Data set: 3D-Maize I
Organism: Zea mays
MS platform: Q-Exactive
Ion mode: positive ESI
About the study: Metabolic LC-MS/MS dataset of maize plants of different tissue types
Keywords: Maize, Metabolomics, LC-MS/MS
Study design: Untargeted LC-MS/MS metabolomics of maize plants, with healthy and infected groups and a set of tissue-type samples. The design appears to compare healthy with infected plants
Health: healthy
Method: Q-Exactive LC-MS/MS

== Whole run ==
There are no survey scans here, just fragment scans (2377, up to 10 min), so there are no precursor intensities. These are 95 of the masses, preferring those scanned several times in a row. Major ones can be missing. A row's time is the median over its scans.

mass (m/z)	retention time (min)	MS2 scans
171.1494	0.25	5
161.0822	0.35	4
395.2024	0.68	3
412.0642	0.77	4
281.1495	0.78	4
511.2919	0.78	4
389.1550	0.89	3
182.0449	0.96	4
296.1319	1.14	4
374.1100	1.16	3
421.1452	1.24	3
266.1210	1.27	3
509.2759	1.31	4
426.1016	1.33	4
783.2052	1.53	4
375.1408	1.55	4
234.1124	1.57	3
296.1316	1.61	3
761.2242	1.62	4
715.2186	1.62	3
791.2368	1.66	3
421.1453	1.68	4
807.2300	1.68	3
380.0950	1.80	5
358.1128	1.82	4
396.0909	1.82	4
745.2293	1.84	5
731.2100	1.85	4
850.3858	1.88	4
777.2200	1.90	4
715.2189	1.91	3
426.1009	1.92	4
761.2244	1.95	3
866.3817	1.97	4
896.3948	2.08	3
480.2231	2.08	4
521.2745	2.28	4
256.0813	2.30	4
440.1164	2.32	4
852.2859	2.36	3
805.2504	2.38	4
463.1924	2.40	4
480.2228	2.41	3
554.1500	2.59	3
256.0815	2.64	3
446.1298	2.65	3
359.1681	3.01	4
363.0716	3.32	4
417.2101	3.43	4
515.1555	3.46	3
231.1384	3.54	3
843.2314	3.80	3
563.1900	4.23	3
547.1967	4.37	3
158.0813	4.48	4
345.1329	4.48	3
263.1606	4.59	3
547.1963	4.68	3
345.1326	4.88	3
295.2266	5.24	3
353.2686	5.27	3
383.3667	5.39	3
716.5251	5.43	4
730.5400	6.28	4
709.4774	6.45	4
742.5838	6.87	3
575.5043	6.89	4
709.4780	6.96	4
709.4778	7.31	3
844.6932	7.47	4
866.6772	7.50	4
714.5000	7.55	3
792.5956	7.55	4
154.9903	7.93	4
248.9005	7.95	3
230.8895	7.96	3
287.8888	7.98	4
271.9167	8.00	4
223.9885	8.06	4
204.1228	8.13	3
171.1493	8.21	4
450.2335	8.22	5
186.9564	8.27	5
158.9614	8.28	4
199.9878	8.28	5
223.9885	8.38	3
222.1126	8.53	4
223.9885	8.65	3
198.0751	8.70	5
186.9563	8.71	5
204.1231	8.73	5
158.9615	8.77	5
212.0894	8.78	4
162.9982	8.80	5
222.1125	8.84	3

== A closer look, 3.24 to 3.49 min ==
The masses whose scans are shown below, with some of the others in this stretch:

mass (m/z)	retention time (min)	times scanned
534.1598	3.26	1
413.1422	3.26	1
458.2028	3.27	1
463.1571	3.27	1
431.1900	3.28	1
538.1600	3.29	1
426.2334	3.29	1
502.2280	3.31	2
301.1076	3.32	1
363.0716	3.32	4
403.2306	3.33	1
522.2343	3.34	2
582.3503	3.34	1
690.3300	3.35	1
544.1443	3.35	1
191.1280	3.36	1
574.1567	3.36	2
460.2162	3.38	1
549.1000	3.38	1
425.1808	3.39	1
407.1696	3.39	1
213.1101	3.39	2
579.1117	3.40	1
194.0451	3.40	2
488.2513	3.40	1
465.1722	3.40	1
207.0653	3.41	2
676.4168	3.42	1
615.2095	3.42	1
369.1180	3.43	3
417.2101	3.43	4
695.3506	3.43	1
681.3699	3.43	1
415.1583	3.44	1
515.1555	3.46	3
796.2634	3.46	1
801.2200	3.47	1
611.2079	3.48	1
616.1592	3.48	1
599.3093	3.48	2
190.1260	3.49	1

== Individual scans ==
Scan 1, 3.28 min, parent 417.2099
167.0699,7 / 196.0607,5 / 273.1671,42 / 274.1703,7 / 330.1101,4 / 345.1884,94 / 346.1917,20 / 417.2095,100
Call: Ion formula probably C18H34NaO9+. Another ion of the same compound would help confirm this.
Peak formulas, by exact mass: 167.0699 C9H11O3+; 273.1671 C12H26NaO5+; 345.1884 C15H30NaO7+ (C3H4O2 lost); 417.2095 precursor

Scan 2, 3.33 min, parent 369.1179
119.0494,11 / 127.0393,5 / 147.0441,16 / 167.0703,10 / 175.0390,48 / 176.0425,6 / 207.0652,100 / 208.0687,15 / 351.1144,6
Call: Ion formula C17H21O9+; adduct and structure open. Likely class: Cinnamic acids and derivatives.
Peak formulas, by exact mass: 119.0494 C8H7O+; 127.0393 C6H7O3+; 147.0441 C9H7O2+; 167.0703 C9H11O3+; 175.0390 C10H7O3+; 207.0652 C11H11O4+

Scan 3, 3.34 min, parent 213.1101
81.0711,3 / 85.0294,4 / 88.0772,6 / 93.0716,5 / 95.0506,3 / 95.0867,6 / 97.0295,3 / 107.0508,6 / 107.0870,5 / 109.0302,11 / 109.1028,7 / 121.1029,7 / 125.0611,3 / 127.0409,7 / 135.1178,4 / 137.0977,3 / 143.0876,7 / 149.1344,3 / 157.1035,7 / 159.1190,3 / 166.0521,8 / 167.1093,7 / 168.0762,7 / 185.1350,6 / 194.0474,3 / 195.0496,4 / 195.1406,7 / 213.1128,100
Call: No formula scored well. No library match.

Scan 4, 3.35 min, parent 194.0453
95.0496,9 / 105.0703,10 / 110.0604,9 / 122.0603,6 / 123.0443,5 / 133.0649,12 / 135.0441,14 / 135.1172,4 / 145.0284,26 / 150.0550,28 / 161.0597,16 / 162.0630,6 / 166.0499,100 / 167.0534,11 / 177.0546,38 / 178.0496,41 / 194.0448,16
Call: Ion formula C9H8NO4+; adduct and structure open.

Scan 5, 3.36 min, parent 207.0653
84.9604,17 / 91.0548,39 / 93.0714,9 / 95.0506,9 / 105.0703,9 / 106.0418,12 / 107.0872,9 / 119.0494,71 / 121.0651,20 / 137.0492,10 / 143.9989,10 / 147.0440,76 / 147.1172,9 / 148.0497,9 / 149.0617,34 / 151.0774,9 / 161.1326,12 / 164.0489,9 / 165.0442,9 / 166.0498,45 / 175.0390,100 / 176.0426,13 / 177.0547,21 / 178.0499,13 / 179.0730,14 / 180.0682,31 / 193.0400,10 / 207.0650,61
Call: [M+H-H2O]+ of C11H12O5; probably Sinapic acid, COc1cc(C=CC(=O)O)cc(OC)c1O or a near isomer.
Peak formulas, by exact mass: 91.0548 C7H7+; 105.0703 C8H9+; 106.0418 C7H6O+•; 119.0494 C8H7O+ (C3H4O3 lost); 121.0651 C8H9O+ (C3H2O3 lost); 147.0440 C9H7O2+ (C2H4O2 lost); 175.0390 C10H7O3+ (CH4O lost); 177.0547 C10H9O3+ (CH2O lost); 207.0650 precursor
Possible structures (probability): Sinapic acid, COc1cc(C=CC(=O)O)cc(OC)c1O as [M+H-H2O]+: 0.48; 4-methoxy-8h-[1,3]dioxolo[4,5-h]chromene, COc1cc2c(c3c1OCO3)OCC=C2 as [M+H]+: 0.04; something else: 0.48

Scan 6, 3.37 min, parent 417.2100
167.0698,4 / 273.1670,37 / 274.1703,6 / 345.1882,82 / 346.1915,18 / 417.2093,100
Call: Ion formula probably C18H34NaO9+. Another ion of the same compound would help confirm this.
Peak formulas, by exact mass: 167.0698 C9H11O3+; 273.1670 C12H26NaO5+; 345.1882 C15H30NaO7+ (C3H4O2 lost); 417.2093 precursor

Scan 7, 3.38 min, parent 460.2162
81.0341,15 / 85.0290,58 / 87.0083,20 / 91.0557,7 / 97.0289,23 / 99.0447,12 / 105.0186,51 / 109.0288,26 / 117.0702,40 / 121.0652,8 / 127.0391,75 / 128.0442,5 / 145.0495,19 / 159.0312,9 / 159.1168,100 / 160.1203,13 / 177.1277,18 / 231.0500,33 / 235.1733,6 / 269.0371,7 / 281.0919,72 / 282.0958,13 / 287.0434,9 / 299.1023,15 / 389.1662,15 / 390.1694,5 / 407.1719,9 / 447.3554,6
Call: Likely formula C21H30O10 ([M+NH4]+, ion C21H34NO10+).
Peak formulas, by exact mass: 81.0341 C5H5O+; 85.0290 C4H5O2+; 87.0083 C3H3O3+; 97.0289 C5H5O2+; 99.0447 C5H7O2+; 105.0186 C3H5O4+; 109.0288 C6H5O2+; 117.0702 C9H9+; 121.0652 C8H9O+; 127.0391 C6H7O3+; 145.0495 C6H9O4+; 159.1168 C12H15+; 177.1277 C12H17O+; 231.0500 C9H11O7+; 299.1023 C13H17NO7+•; 407.1719 C21H27O8+ (2 H2O + NH3 lost)

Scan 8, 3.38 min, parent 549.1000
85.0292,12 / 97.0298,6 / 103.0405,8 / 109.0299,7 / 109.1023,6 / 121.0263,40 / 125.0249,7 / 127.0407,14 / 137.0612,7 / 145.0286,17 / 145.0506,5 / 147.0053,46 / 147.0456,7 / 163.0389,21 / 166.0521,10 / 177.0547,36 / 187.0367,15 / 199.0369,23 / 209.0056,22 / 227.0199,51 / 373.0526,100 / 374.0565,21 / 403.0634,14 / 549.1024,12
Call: Likely formula C26H22O12 ([M+Na]+, ion C26H22NaO12+).
Peak formulas, by exact mass: 85.0292 C4H5O2+; 109.1023 C8H13+; 121.0263 C5H6NaO2+; 145.0286 C9H5O2+; 145.0506 C6H9O4+; 147.0053 C6H4NaO3+; 163.0389 C9H7O3+; 177.0547 C10H9O3+; 187.0367 C9H8NaO3+; 199.0369 C10H8NaO3+; 209.0056 C7H6NaO6+; 227.0199 C9H7O7+; 403.0634 C17H16NaO10+; 549.1024 precursor

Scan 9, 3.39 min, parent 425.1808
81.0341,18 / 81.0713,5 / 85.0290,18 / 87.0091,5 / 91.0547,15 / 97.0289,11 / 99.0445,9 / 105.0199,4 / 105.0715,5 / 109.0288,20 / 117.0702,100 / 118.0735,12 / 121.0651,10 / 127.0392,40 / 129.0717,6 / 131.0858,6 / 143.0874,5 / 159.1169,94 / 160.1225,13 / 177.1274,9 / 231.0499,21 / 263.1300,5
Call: Ion formula probably C21H29O9+.
Peak formulas, by exact mass: 81.0341 C5H5O+; 85.0290 C4H5O2+; 91.0547 C7H7+; 97.0289 C5H5O2+; 99.0445 C5H7O2+; 109.0288 C6H5O2+; 117.0702 C9H9+; 121.0651 C8H9O+; 127.0392 C6H7O3+; 131.0858 C10H11+; 159.1169 C12H15+; 177.1274 C12H17O+; 231.0499 C9H11O7+

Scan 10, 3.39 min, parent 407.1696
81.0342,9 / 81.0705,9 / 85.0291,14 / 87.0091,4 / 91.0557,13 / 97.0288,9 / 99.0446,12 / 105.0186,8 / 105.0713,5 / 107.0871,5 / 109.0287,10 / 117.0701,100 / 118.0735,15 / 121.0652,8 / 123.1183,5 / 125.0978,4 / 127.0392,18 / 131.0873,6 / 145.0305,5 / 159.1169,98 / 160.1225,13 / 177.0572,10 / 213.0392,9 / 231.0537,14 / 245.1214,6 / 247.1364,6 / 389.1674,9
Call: Appears at about the same time as scan 7, and the two masses fit one molecule, C21H30O10, as [M+NH4]+ there and [M+H-2H2O]+ here. So this ion is probably C21H27O8+.
Peak formulas, by exact mass: 81.0342 C5H5O+; 81.0705 C6H9+; 85.0291 C4H5O2+; 97.0288 C5H5O2+; 99.0446 C5H7O2+; 105.0186 C3H5O4+; 109.0287 C6H5O2+; 117.0701 C9H9+; 121.0652 C8H9O+; 127.0392 C6H7O3+; 159.1169 C12H15+; 213.0392 C9H9O6+

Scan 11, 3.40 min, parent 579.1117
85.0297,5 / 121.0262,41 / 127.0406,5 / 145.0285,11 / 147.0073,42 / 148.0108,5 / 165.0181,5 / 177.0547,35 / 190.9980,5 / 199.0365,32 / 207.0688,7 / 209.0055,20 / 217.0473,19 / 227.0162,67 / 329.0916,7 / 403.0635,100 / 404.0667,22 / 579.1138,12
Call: Ion formula probably C27H24NaO13+.
Peak formulas, by exact mass: 121.0262 C5H6NaO2+; 145.0285 C9H5O2+; 165.0181 C8H5O4+; 177.0547 C10H9O3+; 199.0365 C10H8NaO3+; 209.0055 C7H6NaO6+; 217.0473 C10H10NaO4+; 227.0162 C7H8NaO7+; 579.1138 precursor

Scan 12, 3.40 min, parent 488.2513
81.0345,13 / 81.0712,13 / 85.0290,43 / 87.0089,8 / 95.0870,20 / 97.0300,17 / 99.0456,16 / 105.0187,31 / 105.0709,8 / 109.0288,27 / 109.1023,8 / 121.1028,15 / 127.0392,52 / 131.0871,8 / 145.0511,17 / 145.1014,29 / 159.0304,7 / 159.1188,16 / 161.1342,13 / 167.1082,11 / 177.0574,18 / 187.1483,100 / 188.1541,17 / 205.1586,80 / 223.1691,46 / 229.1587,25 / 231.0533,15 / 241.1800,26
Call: Likely formula C23H34O10 ([M+NH4]+, ion C23H38NO10+).
Peak formulas, by exact mass: 81.0345 C5H5O+; 85.0290 C4H5O2+; 87.0089 C3H3O3+; 105.0187 C3H5O4+; 105.0709 C8H9+; 109.0288 C6H5O2+; 109.1023 C8H13+; 127.0392 C6H7O3+; 145.1014 C11H13+; 177.0574 C13H7N+•; 187.1483 C14H19+; 205.1586 C14H21O+; 223.1691 C14H23O2+; 229.1587 C16H21O+; 231.0533 C12H9NO4+•; 241.1800 C14H25O3+

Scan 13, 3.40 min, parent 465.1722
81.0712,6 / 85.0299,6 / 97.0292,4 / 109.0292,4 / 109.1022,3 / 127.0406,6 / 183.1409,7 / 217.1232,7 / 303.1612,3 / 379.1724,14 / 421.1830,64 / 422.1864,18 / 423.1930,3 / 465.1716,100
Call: Appears at about the same time as scan 7, and the two masses fit one molecule, C21H30O10, as [M+NH4]+ there and [M+Na]+ here. The ion is then C21H30NaO10+.
Peak formulas, by exact mass: 97.0292 C5H5O2+; 109.0292 C6H5O2+; 109.1022 C8H13+; 217.1232 C14H17O2+; 303.1612 C18H23O4+; 379.1724 C18H28NaO7+ (C3H2O3 lost); 421.1830 C20H30NaO8+ (CO2 lost); 465.1716 precursor

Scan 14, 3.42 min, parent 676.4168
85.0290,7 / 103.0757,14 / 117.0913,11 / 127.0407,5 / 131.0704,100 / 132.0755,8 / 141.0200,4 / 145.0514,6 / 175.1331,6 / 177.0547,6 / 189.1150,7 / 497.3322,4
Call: Low-mass fragments fit 103.0757 C5H11O2+, 85.0290 C4H5O2+. No formula scored well. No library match.

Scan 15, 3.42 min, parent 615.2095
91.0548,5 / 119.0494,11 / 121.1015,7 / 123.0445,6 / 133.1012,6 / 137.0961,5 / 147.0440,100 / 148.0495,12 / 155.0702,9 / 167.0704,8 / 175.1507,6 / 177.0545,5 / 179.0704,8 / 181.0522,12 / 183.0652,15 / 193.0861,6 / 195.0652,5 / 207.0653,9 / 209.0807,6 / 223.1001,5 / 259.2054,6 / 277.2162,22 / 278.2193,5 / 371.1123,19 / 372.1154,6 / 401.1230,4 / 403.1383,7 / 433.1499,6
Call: Ion formula probably C31H35O13+.
Peak formulas, by exact mass: 91.0548 C7H7+; 119.0494 C8H7O+; 121.1015 C9H13+; 123.0445 C7H7O2+; 133.1012 C10H13+; 137.0961 C9H13O+; 147.0440 C9H7O2+; 155.0702 C8H11O3+; 167.0704 C9H11O3+; 177.0545 C10H9O3+; 179.0704 C10H11O3+; 183.0652 C9H11O4+; 193.0861 C11H13O3+; 195.0652 C10H11O4+; 207.0653 C11H11O4+; 209.0807 C11H13O4+; 259.2054 C18H27O+; 371.1123 C20H19O7+; 401.1230 C21H21O8+; 403.1383 C21H23O8+; 433.1499 C22H25O9+

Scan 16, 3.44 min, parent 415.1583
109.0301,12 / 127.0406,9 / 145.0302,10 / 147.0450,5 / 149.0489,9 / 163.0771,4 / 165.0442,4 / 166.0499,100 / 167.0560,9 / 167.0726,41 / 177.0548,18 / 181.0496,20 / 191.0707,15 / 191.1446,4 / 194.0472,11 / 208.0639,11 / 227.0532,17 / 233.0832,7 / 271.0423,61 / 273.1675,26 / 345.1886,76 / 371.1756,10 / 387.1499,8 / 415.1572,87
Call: Ion formula probably C17H28NaO10+. This scan alone may not settle the call. Much of the strong signal is not assigned to this ion.

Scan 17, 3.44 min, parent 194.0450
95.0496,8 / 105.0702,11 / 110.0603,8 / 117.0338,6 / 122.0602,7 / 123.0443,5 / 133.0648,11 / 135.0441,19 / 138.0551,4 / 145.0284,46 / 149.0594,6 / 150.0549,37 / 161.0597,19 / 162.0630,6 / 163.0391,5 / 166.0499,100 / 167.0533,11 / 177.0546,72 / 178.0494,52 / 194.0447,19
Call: Ion formula C9H8NO4+; adduct and structure open.

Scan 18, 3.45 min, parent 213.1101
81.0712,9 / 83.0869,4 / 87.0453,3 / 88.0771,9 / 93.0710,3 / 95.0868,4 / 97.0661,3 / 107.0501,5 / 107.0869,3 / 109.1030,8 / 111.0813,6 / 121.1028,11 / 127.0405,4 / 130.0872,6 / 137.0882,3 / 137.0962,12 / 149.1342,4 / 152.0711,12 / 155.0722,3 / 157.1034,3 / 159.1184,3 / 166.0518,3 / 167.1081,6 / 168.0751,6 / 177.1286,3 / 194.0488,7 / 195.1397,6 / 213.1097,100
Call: Ion formula probably C9H18NaO4+. Another ion of the same compound would help confirm this.

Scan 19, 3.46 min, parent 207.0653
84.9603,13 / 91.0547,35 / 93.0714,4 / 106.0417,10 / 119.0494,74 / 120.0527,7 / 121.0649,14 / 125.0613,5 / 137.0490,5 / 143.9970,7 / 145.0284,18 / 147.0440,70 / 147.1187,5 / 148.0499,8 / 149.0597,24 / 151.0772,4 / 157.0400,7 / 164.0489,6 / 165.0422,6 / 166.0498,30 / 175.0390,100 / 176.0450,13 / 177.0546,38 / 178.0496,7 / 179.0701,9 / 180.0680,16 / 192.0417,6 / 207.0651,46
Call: Ion formula C11H11O4+; adduct and structure open.
Peak formulas, by exact mass: 91.0547 C7H7+; 119.0494 C8H7O+ (C3H4O3 lost); 121.0649 C8H9O+ (C3H2O3 lost); 145.0284 C9H5O2+ (C2H6O2 lost); 147.0440 C9H7O2+ (C2H4O2 lost); 149.0597 C9H9O2+ (C2H2O2 lost); 175.0390 C10H7O3+ (CH4O lost); 177.0546 C10H9O3+ (CH2O lost); 179.0701 C10H11O3+ (CO lost); 207.0651 precursor

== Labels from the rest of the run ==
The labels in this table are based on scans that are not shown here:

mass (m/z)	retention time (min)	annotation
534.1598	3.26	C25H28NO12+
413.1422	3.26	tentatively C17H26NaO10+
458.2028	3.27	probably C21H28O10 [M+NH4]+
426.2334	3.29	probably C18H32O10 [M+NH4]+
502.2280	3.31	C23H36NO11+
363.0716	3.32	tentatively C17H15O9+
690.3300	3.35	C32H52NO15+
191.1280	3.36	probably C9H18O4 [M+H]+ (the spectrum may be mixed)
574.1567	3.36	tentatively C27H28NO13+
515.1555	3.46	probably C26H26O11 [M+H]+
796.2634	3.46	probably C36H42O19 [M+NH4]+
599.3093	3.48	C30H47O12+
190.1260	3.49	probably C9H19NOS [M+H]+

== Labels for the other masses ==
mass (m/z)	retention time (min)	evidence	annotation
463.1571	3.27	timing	probably [M+Na]+ of the molecule that gives 458.2028 (C21H28O10)
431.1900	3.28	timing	probably [M+Na]+ of the molecule that gives 426.2334 (C18H32O10)
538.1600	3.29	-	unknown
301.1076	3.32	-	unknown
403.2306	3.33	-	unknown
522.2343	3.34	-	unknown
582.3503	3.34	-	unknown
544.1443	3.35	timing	probably [M+NH4]+ of the molecule that gives 549.1000 (C26H22O12)
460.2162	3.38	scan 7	probably C21H30O10 [M+NH4]+
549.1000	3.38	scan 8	probably C26H22O12 [M+Na]+
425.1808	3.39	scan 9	tentatively C21H29O9+
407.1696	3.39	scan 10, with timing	probably [M+H-2H2O]+ of the molecule that gives 460.2162 (C21H30O10)
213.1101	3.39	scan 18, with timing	probably [M+Na]+ of the molecule that gives 191.1280 (C9H18O4)
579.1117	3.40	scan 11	tentatively C27H24NaO13+
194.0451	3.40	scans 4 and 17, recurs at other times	probably C9H8NO4+ (perhaps background, or a peak's tail)
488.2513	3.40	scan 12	probably C23H34O10 [M+NH4]+
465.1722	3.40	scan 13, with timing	probably [M+Na]+ of the molecule that gives 460.2162 (C21H30O10)
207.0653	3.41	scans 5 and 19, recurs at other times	likely Sinapic acid or an isomer, C11H12O5 [M+H-H2O]+ (perhaps background, or a peak's tail)
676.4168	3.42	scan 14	unknown
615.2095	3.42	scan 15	tentatively C31H35O13+
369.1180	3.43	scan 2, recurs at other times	C17H21O9+ (perhaps background, or a peak's tail)
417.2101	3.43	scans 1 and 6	tentatively C18H34NaO9+
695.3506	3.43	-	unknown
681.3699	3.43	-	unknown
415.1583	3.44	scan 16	tentatively C17H28NaO10+ (the spectrum may be mixed)
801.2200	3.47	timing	probably [M+Na]+ of the molecule that gives 796.2634 (C36H42O19)
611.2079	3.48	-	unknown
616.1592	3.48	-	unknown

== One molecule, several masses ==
- At 3.27 min, 2 masses probably come from one molecule, C21H28O10: 458.2028 [M+NH4]+ and 463.1571 [M+Na]+.
- At 3.29 min, 2 masses probably come from one molecule, C18H32O10: 426.2334 [M+NH4]+ and 431.1900 [M+Na]+.
- At 3.36 min, 2 masses probably come from one molecule, C9H18O4: 191.1280 [M+H]+ and 213.1101 [M+Na]+.
- At 3.38 min, 3 masses probably come from one molecule, C21H30O10: 460.2162 [M+NH4]+, 465.1722 [M+Na]+ and 407.1696 [M+H-2H2O]+.
- At 3.38 min, 2 masses probably come from one molecule, C26H22O12: 549.1000 [M+Na]+ and 544.1443 [M+NH4]+.
- At 3.46 min, 2 masses probably come from one molecule, C36H42O19: 796.2634 [M+NH4]+ and 801.2200 [M+Na]+.